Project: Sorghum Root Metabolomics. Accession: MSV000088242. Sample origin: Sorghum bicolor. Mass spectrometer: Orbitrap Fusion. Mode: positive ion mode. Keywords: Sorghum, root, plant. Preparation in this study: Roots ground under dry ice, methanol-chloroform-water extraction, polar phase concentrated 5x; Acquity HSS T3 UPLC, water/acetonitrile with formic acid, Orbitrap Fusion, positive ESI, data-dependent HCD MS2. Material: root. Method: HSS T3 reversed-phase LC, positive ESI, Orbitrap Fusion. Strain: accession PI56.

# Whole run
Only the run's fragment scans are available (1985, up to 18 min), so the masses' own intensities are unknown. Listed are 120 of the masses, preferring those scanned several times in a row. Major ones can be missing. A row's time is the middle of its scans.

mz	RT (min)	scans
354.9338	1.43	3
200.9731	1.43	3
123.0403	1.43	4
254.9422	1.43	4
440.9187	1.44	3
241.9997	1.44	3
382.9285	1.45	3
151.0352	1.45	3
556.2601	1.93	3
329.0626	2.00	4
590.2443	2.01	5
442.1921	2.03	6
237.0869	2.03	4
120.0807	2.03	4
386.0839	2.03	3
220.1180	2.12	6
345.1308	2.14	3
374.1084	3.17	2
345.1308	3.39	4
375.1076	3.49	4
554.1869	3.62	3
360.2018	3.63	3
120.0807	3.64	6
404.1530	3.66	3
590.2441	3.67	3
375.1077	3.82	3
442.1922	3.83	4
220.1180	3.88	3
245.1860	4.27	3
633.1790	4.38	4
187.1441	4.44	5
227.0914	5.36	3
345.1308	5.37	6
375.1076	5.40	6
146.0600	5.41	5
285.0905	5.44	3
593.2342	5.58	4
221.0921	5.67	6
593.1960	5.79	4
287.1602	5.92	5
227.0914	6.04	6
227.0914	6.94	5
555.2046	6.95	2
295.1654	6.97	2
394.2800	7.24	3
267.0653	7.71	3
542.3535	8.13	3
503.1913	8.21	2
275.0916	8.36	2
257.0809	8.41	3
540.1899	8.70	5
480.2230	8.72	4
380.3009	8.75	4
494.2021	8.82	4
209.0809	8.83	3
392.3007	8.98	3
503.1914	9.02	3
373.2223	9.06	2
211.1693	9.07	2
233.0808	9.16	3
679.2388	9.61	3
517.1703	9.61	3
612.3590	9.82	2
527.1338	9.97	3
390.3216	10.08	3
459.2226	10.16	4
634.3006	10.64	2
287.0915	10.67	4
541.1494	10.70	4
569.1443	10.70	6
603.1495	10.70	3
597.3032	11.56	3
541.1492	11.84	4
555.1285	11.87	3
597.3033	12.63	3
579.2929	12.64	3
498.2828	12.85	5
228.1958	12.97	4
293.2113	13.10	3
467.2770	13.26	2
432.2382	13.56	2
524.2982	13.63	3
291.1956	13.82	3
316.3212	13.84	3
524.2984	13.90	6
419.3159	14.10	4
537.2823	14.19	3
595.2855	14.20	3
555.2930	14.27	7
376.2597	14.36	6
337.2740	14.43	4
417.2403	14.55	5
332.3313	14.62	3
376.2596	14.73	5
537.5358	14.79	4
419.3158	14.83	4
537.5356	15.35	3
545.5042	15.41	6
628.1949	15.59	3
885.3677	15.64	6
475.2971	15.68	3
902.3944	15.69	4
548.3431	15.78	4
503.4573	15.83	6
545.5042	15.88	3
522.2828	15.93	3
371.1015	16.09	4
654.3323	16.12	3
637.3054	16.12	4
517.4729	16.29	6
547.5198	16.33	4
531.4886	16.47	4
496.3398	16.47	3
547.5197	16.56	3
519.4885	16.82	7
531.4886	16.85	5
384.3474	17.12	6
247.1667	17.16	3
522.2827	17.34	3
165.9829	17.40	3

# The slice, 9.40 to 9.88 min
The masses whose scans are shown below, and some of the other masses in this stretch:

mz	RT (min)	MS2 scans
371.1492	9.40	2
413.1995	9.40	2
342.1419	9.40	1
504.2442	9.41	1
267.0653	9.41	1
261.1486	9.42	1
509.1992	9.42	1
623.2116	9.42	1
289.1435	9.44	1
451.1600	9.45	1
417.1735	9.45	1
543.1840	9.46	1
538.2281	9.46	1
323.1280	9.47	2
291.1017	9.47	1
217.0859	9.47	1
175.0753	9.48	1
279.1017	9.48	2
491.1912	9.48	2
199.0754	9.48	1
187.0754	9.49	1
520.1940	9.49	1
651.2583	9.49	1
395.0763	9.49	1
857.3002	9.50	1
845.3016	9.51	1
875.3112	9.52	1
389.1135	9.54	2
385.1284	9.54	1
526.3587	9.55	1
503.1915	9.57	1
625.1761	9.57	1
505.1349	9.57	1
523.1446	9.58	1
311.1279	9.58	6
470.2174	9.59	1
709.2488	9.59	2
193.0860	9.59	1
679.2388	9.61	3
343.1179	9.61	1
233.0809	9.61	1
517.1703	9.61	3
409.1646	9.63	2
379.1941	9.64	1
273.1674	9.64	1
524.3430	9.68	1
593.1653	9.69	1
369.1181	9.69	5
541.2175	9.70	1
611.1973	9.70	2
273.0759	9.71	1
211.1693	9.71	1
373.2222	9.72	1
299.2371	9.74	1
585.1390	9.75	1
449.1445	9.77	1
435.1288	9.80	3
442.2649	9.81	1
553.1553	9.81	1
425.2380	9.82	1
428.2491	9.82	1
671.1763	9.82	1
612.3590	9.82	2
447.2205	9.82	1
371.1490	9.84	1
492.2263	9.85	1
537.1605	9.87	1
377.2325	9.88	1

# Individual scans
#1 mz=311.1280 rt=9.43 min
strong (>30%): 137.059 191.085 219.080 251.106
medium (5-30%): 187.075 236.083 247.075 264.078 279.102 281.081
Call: Ion formula C19H19O4+; adduct and structure open.
Peak assignments: m/z 281.081 C17H13O4+; m/z 279.102 C18H15O3+; m/z 264.078 C17H12O3+•; m/z 251.106 C17H15O2+; m/z 247.075 C17H11O2+; m/z 236.083 C16H12O2+•; m/z 219.080 C16H11O+; m/z 191.085 C15H11+; m/z 187.075 C12H11O2+; m/z 137.059 C8H9O2+

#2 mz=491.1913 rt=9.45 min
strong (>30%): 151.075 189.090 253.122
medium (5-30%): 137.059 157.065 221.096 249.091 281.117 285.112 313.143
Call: Ion formula probably C25H31O10+.
Peak assignments: m/z 313.143 C19H21O4+; m/z 285.112 C17H17O4+; m/z 281.117 C18H17O3+; m/z 253.122 C17H17O2+; m/z 249.091 C17H13O2+; m/z 221.096 C16H13O+; m/z 189.090 C12H13O2+; m/z 157.065 C11H9O+; m/z 151.075 C9H11O2+; m/z 137.059 C8H9O2+

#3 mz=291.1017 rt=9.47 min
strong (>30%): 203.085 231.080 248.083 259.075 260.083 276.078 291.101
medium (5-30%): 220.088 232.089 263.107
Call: Ion formula C19H15O3+; adduct and structure open.
Peak assignments: m/z 291.101 C19H15O3+ (precursor); m/z 276.078 C18H12O3+•; m/z 260.083 C18H12O2+•; m/z 259.075 C18H11O2+; m/z 248.083 C17H12O2+•; m/z 231.080 C17H11O+; m/z 220.088 C16H12O+•; m/z 203.085 C16H11+

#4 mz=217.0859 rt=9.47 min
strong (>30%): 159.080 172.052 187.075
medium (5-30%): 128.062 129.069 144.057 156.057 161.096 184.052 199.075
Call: Ion formula C13H13O3+; adduct and structure open. Possibly formed in the source.
Peak assignments: m/z 199.075 C13H11O2+; m/z 187.075 C12H11O2+; m/z 184.052 C12H8O2+•; m/z 172.052 C11H8O2+•; m/z 161.096 C11H13O+; m/z 159.080 C11H11O+; m/z 156.057 C11H8O+•; m/z 144.057 C10H8O+•; m/z 129.069 C10H9+; m/z 128.062 C10H8+•

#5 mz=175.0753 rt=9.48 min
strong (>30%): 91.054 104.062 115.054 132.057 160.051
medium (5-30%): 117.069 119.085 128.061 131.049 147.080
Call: Ion formula C11H11O2+; adduct and structure open.
Peak assignments: m/z 160.051 C10H8O2+•; m/z 147.080 C10H11O+; m/z 132.057 C9H8O+•; m/z 131.049 C9H7O+; m/z 128.061 C10H8+•; m/z 119.085 C9H11+; m/z 117.069 C9H9+; m/z 115.054 C9H7+; m/z 104.062 C8H8+•; m/z 91.054 C7H7+

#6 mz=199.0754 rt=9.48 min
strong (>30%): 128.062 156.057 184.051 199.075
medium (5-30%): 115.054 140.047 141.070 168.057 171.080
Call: Ion formula C13H11O2+; adduct and structure open.
Peak assignments: m/z 199.075 C13H11O2+ (precursor); m/z 184.051 C12H8O2+•; m/z 171.080 C12H11O+; m/z 156.057 C11H8O+•; m/z 141.070 C11H9+; m/z 128.062 C10H8+•; m/z 115.054 C9H7+

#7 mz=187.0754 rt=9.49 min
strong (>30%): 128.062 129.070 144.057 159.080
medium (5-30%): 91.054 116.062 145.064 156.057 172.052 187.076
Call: Ion formula C12H11O2+; adduct and structure open.
Peak assignments: m/z 187.076 C12H11O2+ (precursor); m/z 172.052 C11H8O2+•; m/z 159.080 C11H11O+; m/z 156.057 C11H8O+•; m/z 145.064 C10H9O+; m/z 144.057 C10H8O+•; m/z 129.070 C10H9+; m/z 128.062 C10H8+•; m/z 116.062 C9H8+•; m/z 91.054 C7H7+

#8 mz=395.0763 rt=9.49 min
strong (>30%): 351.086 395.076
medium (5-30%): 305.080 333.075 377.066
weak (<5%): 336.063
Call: Ion formula probably C21H15O8+.
Peak assignments: m/z 395.076 C21H15O8+ (precursor); m/z 377.066 C21H13O7+; m/z 351.086 C20H15O6+; m/z 333.075 C20H13O5+; m/z 305.080 C19H13O4+

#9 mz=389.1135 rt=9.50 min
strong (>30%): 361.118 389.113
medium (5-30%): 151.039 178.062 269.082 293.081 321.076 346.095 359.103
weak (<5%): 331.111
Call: Precursor loses CO to 361.118, CH2O to 359.103.

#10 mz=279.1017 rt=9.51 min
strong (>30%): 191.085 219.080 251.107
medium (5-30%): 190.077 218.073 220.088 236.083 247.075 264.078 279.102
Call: Ion formula C18H15O3+; adduct and structure open.
Peak assignments: m/z 279.102 C18H15O3+ (precursor); m/z 251.107 C17H15O2+; m/z 247.075 C17H11O2+; m/z 236.083 C16H12O2+•; m/z 219.080 C16H11O+; m/z 218.073 C16H10O+•; m/z 191.085 C15H11+

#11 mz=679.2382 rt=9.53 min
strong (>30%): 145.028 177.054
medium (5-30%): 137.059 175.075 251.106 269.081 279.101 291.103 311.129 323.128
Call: Ion formula C36H39O13+; adduct and structure open.
Peak assignments: m/z 323.128 C20H19O4+; m/z 279.101 C18H15O3+; m/z 269.081 C16H13O4+; m/z 251.106 C17H15O2+; m/z 177.054 C10H9O3+; m/z 175.075 C11H11O2+; m/z 145.028 C9H5O2+; m/z 137.059 C8H9O2+

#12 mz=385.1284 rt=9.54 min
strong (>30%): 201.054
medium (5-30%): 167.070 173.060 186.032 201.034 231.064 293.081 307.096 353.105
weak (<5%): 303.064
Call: Ion C21H21O7+, likely [M+H]+ of C21H20O7; structure open.
Peak assignments: m/z 307.096 C19H15O4+; m/z 303.064 C19H11O4+; m/z 293.081 C18H13O4+; m/z 231.064 C13H11O4+; m/z 201.054 C12H9O3+; m/z 173.060 C11H9O2+; m/z 167.070 C9H11O3+

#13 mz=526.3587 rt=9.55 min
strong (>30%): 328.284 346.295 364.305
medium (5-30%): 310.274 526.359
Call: Ion formula C25H52NO10+; adduct and structure open. Likely class: Fatty Acyls.
Peak assignments: m/z 526.359 C25H52NO10+ (precursor); m/z 364.305 C19H42NO5+; m/z 346.295 C19H40NO4+; m/z 328.284 C19H38NO3+

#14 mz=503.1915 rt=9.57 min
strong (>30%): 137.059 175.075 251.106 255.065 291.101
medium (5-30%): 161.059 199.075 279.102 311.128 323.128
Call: Ion formula C26H31O10+; adduct and structure open.
Peak assignments: m/z 323.128 C20H19O4+; m/z 291.101 C19H15O3+; m/z 279.102 C18H15O3+; m/z 255.065 C15H11O4+; m/z 251.106 C17H15O2+; m/z 199.075 C13H11O2+; m/z 175.075 C11H11O2+; m/z 161.059 C10H9O2+; m/z 137.059 C8H9O2+

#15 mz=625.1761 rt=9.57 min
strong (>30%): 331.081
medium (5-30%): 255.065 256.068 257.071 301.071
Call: Ion formula C28H33O16+; adduct and structure open.
Peak assignments: m/z 331.081 C17H15O7+; m/z 255.065 C15H11O4+

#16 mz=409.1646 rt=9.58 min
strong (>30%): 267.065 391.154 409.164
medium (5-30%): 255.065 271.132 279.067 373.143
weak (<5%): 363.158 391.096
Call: Ion formula C24H25O6+; adduct and structure open.
Peak assignments: m/z 409.164 C24H25O6+ (precursor); m/z 391.154 C24H23O5+; m/z 373.143 C24H21O4+; m/z 363.158 C23H23O4+; m/z 271.132 C17H19O3+; m/z 267.065 C16H11O4+; m/z 255.065 C15H11O4+

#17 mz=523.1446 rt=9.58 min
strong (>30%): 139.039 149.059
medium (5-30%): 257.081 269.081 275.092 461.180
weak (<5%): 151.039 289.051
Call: Ion C24H27O13+, likely [M+H]+ of C24H26O13; structure open. Likely class: Flavonoids.
Peak assignments: m/z 269.081 C16H13O4+; m/z 257.081 C15H13O4+; m/z 151.039 C8H7O3+; m/z 149.059 C9H9O2+; m/z 139.039 C7H7O3+
Ranked candidates for C24H26O13 [M+H]+: 13% O=C(O)CC(=O)OCC1OC(Oc2cc(O)c3c(c2)OC(c2ccc(O)cc2)C(O)C3)C(O)C(O)C1O (in silico); 4% O=C(O)CC(=O)OCC1OC(OC2Cc3c(O)cc(O)cc3OC2c2ccc(O)cc2)C(O)C(O)C1O (in silico); 83% other

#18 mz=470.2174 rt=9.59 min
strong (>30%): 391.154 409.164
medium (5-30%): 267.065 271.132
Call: Formula candidates: C26H32NO7+ 0.85. If right, neutral C26H31NO7, [M+H]+. Assuming C26H32NO7+: assigned ions: 409.164 C24H25O6+, 391.154 C24H23O5+, 271.132 C17H19O3+, 267.065 C16H11O4+.

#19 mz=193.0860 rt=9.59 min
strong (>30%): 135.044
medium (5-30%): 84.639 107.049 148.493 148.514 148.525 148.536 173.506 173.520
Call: Ion formula C11H13O3+; adduct and structure open.
Peak assignments: m/z 135.044 C8H7O2+; m/z 107.049 C7H7O+
Ranked candidates for C11H12O3 [M+H]+: 31% Piperonyl acetone, CC(=O)CCc1ccc2c(c1)OCO2; 4% 2,2-dimethyl-4H-1,3-benzodioxine-6-carbaldehyde, CC1(C)OCc2cc(C=O)ccc2O1; 65% other

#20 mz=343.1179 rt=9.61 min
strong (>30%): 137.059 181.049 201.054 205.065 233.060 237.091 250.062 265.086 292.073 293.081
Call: Ion C19H19O6+, likely [M+H]+ of C19H18O6; structure open.
Peak assignments: m/z 293.081 C18H13O4+; m/z 292.073 C18H12O4+•; m/z 265.086 C17H13O3+; m/z 250.062 C16H10O3+•; m/z 237.091 C16H13O2+; m/z 233.060 C16H9O2+; m/z 205.065 C15H9O+; m/z 201.054 C12H9O3+; m/z 181.049 C9H9O4+; m/z 137.059 C8H9O2+
Ranked candidates for C19H18O6 [M+H]+: 14% Decarboxylated 8,5'-diferulic acid, COc1cc(C=Cc2cc(C=CC(=O)O)cc(OC)c2O)ccc1O; 8% COc1cc(C=Cc2cc(O)c(OC)cc2C=CC(=O)O)ccc1O; 78% other

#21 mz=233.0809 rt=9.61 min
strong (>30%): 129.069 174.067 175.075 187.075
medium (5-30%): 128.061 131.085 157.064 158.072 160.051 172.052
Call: Ion C13H13O4+, likely [M+H]+ of C13H12O4; structure open.
Peak assignments: m/z 187.075 C12H11O2+; m/z 175.075 C11H11O2+; m/z 174.067 C11H10O2+•; m/z 172.052 C11H8O2+•; m/z 160.051 C10H8O2+•; m/z 158.072 C11H10O+•; m/z 157.064 C11H9O+; m/z 131.085 C10H11+; m/z 129.069 C10H9+; m/z 128.061 C10H8+•

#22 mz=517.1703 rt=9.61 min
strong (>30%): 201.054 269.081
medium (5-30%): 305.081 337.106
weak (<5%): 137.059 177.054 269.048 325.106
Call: Ion formula C26H29O11+; adduct and structure open.
Peak assignments: m/z 337.106 C20H17O5+; m/z 325.106 C19H17O5+; m/z 305.081 C19H13O4+; m/z 269.081 C16H13O4+; m/z 201.054 C12H9O3+; m/z 177.054 C10H9O3+; m/z 137.059 C8H9O2+

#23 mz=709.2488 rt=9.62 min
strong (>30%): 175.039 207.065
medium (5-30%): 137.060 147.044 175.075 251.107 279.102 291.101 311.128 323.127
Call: Ion formula C37H41O14+; adduct and structure open. Likely class: 2-arylbenzofuran flavonoids.
Peak assignments: m/z 323.127 C20H19O4+; m/z 311.128 C19H19O4+; m/z 291.101 C19H15O3+; m/z 279.102 C18H15O3+; m/z 251.107 C17H15O2+; m/z 207.065 C11H11O4+; m/z 175.075 C11H11O2+; m/z 175.039 C10H7O3+; m/z 147.044 C9H7O2+; m/z 137.060 C8H9O2+

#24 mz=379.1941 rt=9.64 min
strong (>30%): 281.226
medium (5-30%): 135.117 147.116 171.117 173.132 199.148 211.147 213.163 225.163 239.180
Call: Ion formula probably C21H31O4S+.
Peak assignments: m/z 281.226 C21H29+; m/z 225.163 C17H21+; m/z 213.163 C16H21+; m/z 211.147 C16H19+; m/z 199.148 C15H19+; m/z 173.132 C13H17+; m/z 171.117 C13H15+; m/z 147.116 C11H15+; m/z 135.117 C10H15+

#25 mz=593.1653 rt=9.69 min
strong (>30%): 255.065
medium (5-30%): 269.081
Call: Ion formula probably C31H29O12+.
Peak assignments: m/z 269.081 C16H13O4+; m/z 255.065 C15H11O4+

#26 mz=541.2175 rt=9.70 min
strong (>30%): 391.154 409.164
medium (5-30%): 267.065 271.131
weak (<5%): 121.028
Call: Formula candidates: C28H33N2O9+ 0.13.

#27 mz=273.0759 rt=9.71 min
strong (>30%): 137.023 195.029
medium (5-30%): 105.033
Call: Ion C15H13O5+, likely [M+H]+ of C15H12O5; structure open. Likely class: Benzene and substituted derivatives.
Peak assignments: m/z 195.029 C9H7O5+; m/z 137.023 C7H5O3+; m/z 105.033 C7H5O+
Ranked candidates for C15H12O5 [M+H]+: 18% 2-(4-benzoyl-3-hydroxyphenoxy)acetic acid, O=C(O)COc1ccc(C(=O)c2ccccc2)c(O)c1 (in silico); 11% 1-(2-benzoyl-3,5-dihydroxyphenyl)-2-hydroxyethanone, O=C(CO)c1cc(O)cc(O)c1C(=O)c1ccccc1; 71% other

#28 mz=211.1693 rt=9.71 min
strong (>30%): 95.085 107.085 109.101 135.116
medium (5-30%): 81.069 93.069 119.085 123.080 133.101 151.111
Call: Ion formula C13H23O2+; adduct and structure open.
Peak assignments: m/z 151.111 C10H15O+; m/z 135.116 C10H15+; m/z 133.101 C10H13+; m/z 123.080 C8H11O+; m/z 109.101 C8H13+; m/z 107.085 C8H11+; m/z 95.085 C7H11+; m/z 93.069 C7H9+; m/z 81.069 C6H9+

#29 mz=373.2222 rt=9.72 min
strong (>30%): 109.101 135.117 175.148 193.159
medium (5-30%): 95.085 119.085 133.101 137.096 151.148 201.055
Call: Ion C19H33O7+, likely [M+H]+ of C19H32O7; structure open.
Peak assignments: m/z 201.055 C12H9O3+; m/z 193.159 C13H21O+; m/z 175.148 C13H19+; m/z 151.148 C11H19+; m/z 137.096 C9H13O+; m/z 135.117 C10H15+; m/z 133.101 C10H13+; m/z 119.085 C9H11+; m/z 109.101 C8H13+; m/z 95.085 C7H11+

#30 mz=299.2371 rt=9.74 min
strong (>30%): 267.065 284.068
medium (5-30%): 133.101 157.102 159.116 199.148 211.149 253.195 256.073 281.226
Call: Ion formula C21H31O+; adduct and structure open. A better scan would help confirm this. Some main peaks are unassigned, so the spectrum may be mixed.

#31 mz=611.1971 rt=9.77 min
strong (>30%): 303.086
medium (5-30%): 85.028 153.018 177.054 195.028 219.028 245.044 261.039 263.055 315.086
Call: [M+H]+ of C28H34O15: Neohesperidin, COc1ccc(C2CC(=O)c3c(O)cc(OC4OC(CO)C(O)C(O)C4OC4OC(C)C(O)C(O)C4O)cc3O2)cc1O, or an isomer much like it. Likely class: Flavonoids.
Peak assignments: m/z 315.086 C17H15O6+; m/z 303.086 C16H15O6+; m/z 263.055 C13H11O6+; m/z 261.039 C13H9O6+; m/z 245.044 C13H9O5+; m/z 219.028 C11H7O5+; m/z 195.028 C9H7O5+; m/z 177.054 C10H9O3+; m/z 153.018 C7H5O4+; m/z 85.028 C4H5O2+

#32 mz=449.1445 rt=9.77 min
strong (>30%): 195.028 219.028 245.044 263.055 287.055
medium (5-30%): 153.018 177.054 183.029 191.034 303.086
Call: Ion C22H25O10+, likely [M+H]+ of C22H24O10; structure open.
Peak assignments: m/z 303.086 C16H15O6+; m/z 287.055 C15H11O6+; m/z 263.055 C13H11O6+; m/z 245.044 C13H9O5+; m/z 219.028 C11H7O5+; m/z 195.028 C9H7O5+; m/z 191.034 C10H7O4+; m/z 183.029 C8H7O5+; m/z 177.054 C10H9O3+; m/z 153.018 C7H5O4+

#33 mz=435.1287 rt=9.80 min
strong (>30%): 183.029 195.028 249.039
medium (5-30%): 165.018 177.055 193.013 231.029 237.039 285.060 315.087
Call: Ion C21H23O10+, likely [M+H]+ of C21H22O10; structure open.
Peak assignments: m/z 285.060 C12H13O8+; m/z 249.039 C12H9O6+; m/z 237.039 C11H9O6+; m/z 231.029 C12H7O5+; m/z 195.028 C9H7O5+; m/z 193.013 C9H5O5+; m/z 183.029 C8H7O5+; m/z 177.055 C10H9O3+; m/z 165.018 C8H5O4+

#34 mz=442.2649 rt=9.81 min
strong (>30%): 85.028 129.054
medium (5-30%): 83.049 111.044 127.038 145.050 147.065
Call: Ion C19H40NO10+, likely [M+NH4]+ of C19H36O10; structure open. Likely class: Fatty Acyls.
Peak assignments: m/z 147.065 C6H11O4+; m/z 145.050 C6H9O4+; m/z 129.054 C6H9O3+; m/z 127.038 C6H7O3+; m/z 111.044 C6H7O2+; m/z 85.028 C4H5O2+; m/z 83.049 C5H7O+

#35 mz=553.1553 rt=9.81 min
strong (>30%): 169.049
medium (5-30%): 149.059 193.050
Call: Ion formula probably C25H29O14+.
Peak assignments: m/z 193.050 C10H9O4+; m/z 169.049 C8H9O4+; m/z 149.059 C9H9O2+

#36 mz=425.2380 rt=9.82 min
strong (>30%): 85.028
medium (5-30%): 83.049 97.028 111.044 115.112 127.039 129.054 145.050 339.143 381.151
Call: Comes out with scan 34, and the two masses fit one molecule, C19H36O10, as [M+NH4]+ there and [M+H]+ here. So this ion is probably C19H37O10+.
Peak assignments: m/z 145.050 C6H9O4+; m/z 129.054 C6H9O3+; m/z 127.039 C6H7O3+; m/z 115.112 C7H15O+; m/z 111.044 C6H7O2+; m/z 97.028 C5H5O2+; m/z 85.028 C4H5O2+; m/z 83.049 C5H7O+

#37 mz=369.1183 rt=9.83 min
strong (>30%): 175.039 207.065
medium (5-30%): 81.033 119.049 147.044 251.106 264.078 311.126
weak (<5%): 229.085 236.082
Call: Ion formula C17H21O9+; adduct and structure open. Likely class: Cinnamic acids and derivatives.
Peak assignments: m/z 229.085 C14H13O3+; m/z 207.065 C11H11O4+; m/z 175.039 C10H7O3+; m/z 147.044 C9H7O2+; m/z 119.049 C8H7O+; m/z 81.033 C5H5O+

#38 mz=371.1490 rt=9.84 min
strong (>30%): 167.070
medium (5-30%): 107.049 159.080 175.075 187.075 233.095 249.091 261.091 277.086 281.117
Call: Ion formula probably C21H23O6+.
Peak assignments: m/z 281.117 C18H17O3+; m/z 277.086 C18H13O3+; m/z 261.091 C18H13O2+; m/z 249.091 C17H13O2+; m/z 233.095 C17H13O+; m/z 187.075 C12H11O2+; m/z 175.075 C11H11O2+; m/z 167.070 C9H11O3+; m/z 159.080 C11H11O+; m/z 107.049 C7H7O+

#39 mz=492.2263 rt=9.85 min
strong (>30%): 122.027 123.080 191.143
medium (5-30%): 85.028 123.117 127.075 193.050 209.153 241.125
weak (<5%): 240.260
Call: Formula candidates: C22H38NO9S+ 0.52. Assuming C22H38NO9S+: assigned ions: 241.125 C13H21O2S+, 209.153 C13H21O2+, 193.050 C10H9O4+, 191.143 C13H19O+, 127.075 C7H11O2+, 123.117 C9H15+, 123.080 C8H11O+, 85.028 C4H5O2+.

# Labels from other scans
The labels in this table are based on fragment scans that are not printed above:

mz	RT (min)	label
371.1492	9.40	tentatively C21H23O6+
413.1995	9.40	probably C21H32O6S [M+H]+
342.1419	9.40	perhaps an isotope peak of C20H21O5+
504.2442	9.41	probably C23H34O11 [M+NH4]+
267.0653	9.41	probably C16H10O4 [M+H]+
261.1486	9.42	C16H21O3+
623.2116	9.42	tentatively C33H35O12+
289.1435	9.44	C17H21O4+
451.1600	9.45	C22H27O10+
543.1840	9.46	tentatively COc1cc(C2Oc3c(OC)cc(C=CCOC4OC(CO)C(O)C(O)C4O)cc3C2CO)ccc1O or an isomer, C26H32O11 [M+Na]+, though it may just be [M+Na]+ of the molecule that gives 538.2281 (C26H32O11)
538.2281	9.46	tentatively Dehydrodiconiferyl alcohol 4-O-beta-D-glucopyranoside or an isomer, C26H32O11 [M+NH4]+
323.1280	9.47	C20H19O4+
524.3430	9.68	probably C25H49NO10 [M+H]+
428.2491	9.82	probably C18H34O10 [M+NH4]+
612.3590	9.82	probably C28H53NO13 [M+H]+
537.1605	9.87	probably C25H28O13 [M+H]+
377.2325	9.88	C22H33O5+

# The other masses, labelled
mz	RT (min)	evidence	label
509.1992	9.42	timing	probably [M+Na]+ of the molecule that gives 504.2442 (C23H34O11)
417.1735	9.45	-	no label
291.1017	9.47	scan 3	C19H15O3+
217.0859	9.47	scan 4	C13H13O3+
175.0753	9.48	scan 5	C11H11O2+
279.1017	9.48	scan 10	C18H15O3+
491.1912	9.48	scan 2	tentatively C25H31O10+
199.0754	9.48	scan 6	C13H11O2+
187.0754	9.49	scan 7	C12H11O2+
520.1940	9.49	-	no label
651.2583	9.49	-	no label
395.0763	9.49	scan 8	tentatively C21H15O8+
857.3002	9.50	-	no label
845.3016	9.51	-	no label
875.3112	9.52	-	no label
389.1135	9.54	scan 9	no label
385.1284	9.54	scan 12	probably C21H20O7 [M+H]+
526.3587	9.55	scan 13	C25H52NO10+
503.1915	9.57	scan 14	C26H31O10+
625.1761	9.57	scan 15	C28H33O16+
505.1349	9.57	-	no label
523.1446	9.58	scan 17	probably C24H26O13 [M+H]+
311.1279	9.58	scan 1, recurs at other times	C19H19O4+ (perhaps background, or a peak's tail)
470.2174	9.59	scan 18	no label
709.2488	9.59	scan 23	C37H41O14+
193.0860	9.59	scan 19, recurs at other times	C11H13O3+ (perhaps background, or a peak's tail)
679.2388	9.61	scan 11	C36H39O13+
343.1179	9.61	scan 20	probably C19H18O6 [M+H]+
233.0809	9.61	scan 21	probably C13H12O4 [M+H]+
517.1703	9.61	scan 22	C26H29O11+
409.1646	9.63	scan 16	C24H25O6+
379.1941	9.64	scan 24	tentatively C21H31O4S+
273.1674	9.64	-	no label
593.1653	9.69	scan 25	tentatively C31H29O12+
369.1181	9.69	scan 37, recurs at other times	C17H21O9+ (perhaps background, or a peak's tail)
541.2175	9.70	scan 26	no label
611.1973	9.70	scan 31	Neohesperidin or an isomer, C28H34O15 [M+H]+
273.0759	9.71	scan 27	probably C15H12O5 [M+H]+
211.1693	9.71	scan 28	C13H23O2+
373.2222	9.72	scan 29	probably C19H32O7 [M+H]+
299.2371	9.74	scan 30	probably C21H31O+ (the spectrum may be mixed)
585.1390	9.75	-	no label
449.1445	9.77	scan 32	probably C22H24O10 [M+H]+
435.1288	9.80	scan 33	probably C21H22O10 [M+H]+
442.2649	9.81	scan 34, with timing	probably [M+NH4]+ of the molecule that gives 425.2380 (C19H36O10)
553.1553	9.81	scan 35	tentatively C25H29O14+
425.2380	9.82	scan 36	probably C19H36O10 [M+H]+
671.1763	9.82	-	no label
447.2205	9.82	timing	probably [M+Na]+ of the molecule that gives 425.2380 (C19H36O10)
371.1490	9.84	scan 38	tentatively C21H23O6+
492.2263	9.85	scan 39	no label

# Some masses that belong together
- At 9.41 min, 2 masses probably come from one molecule, C23H34O11: 504.2442 [M+NH4]+ and 509.1992 [M+Na]+.
- At 9.82 min, 3 masses probably come from one molecule, C19H36O10: 425.2380 [M+H]+, 447.2205 [M+Na]+ and 442.2649 [M+NH4]+.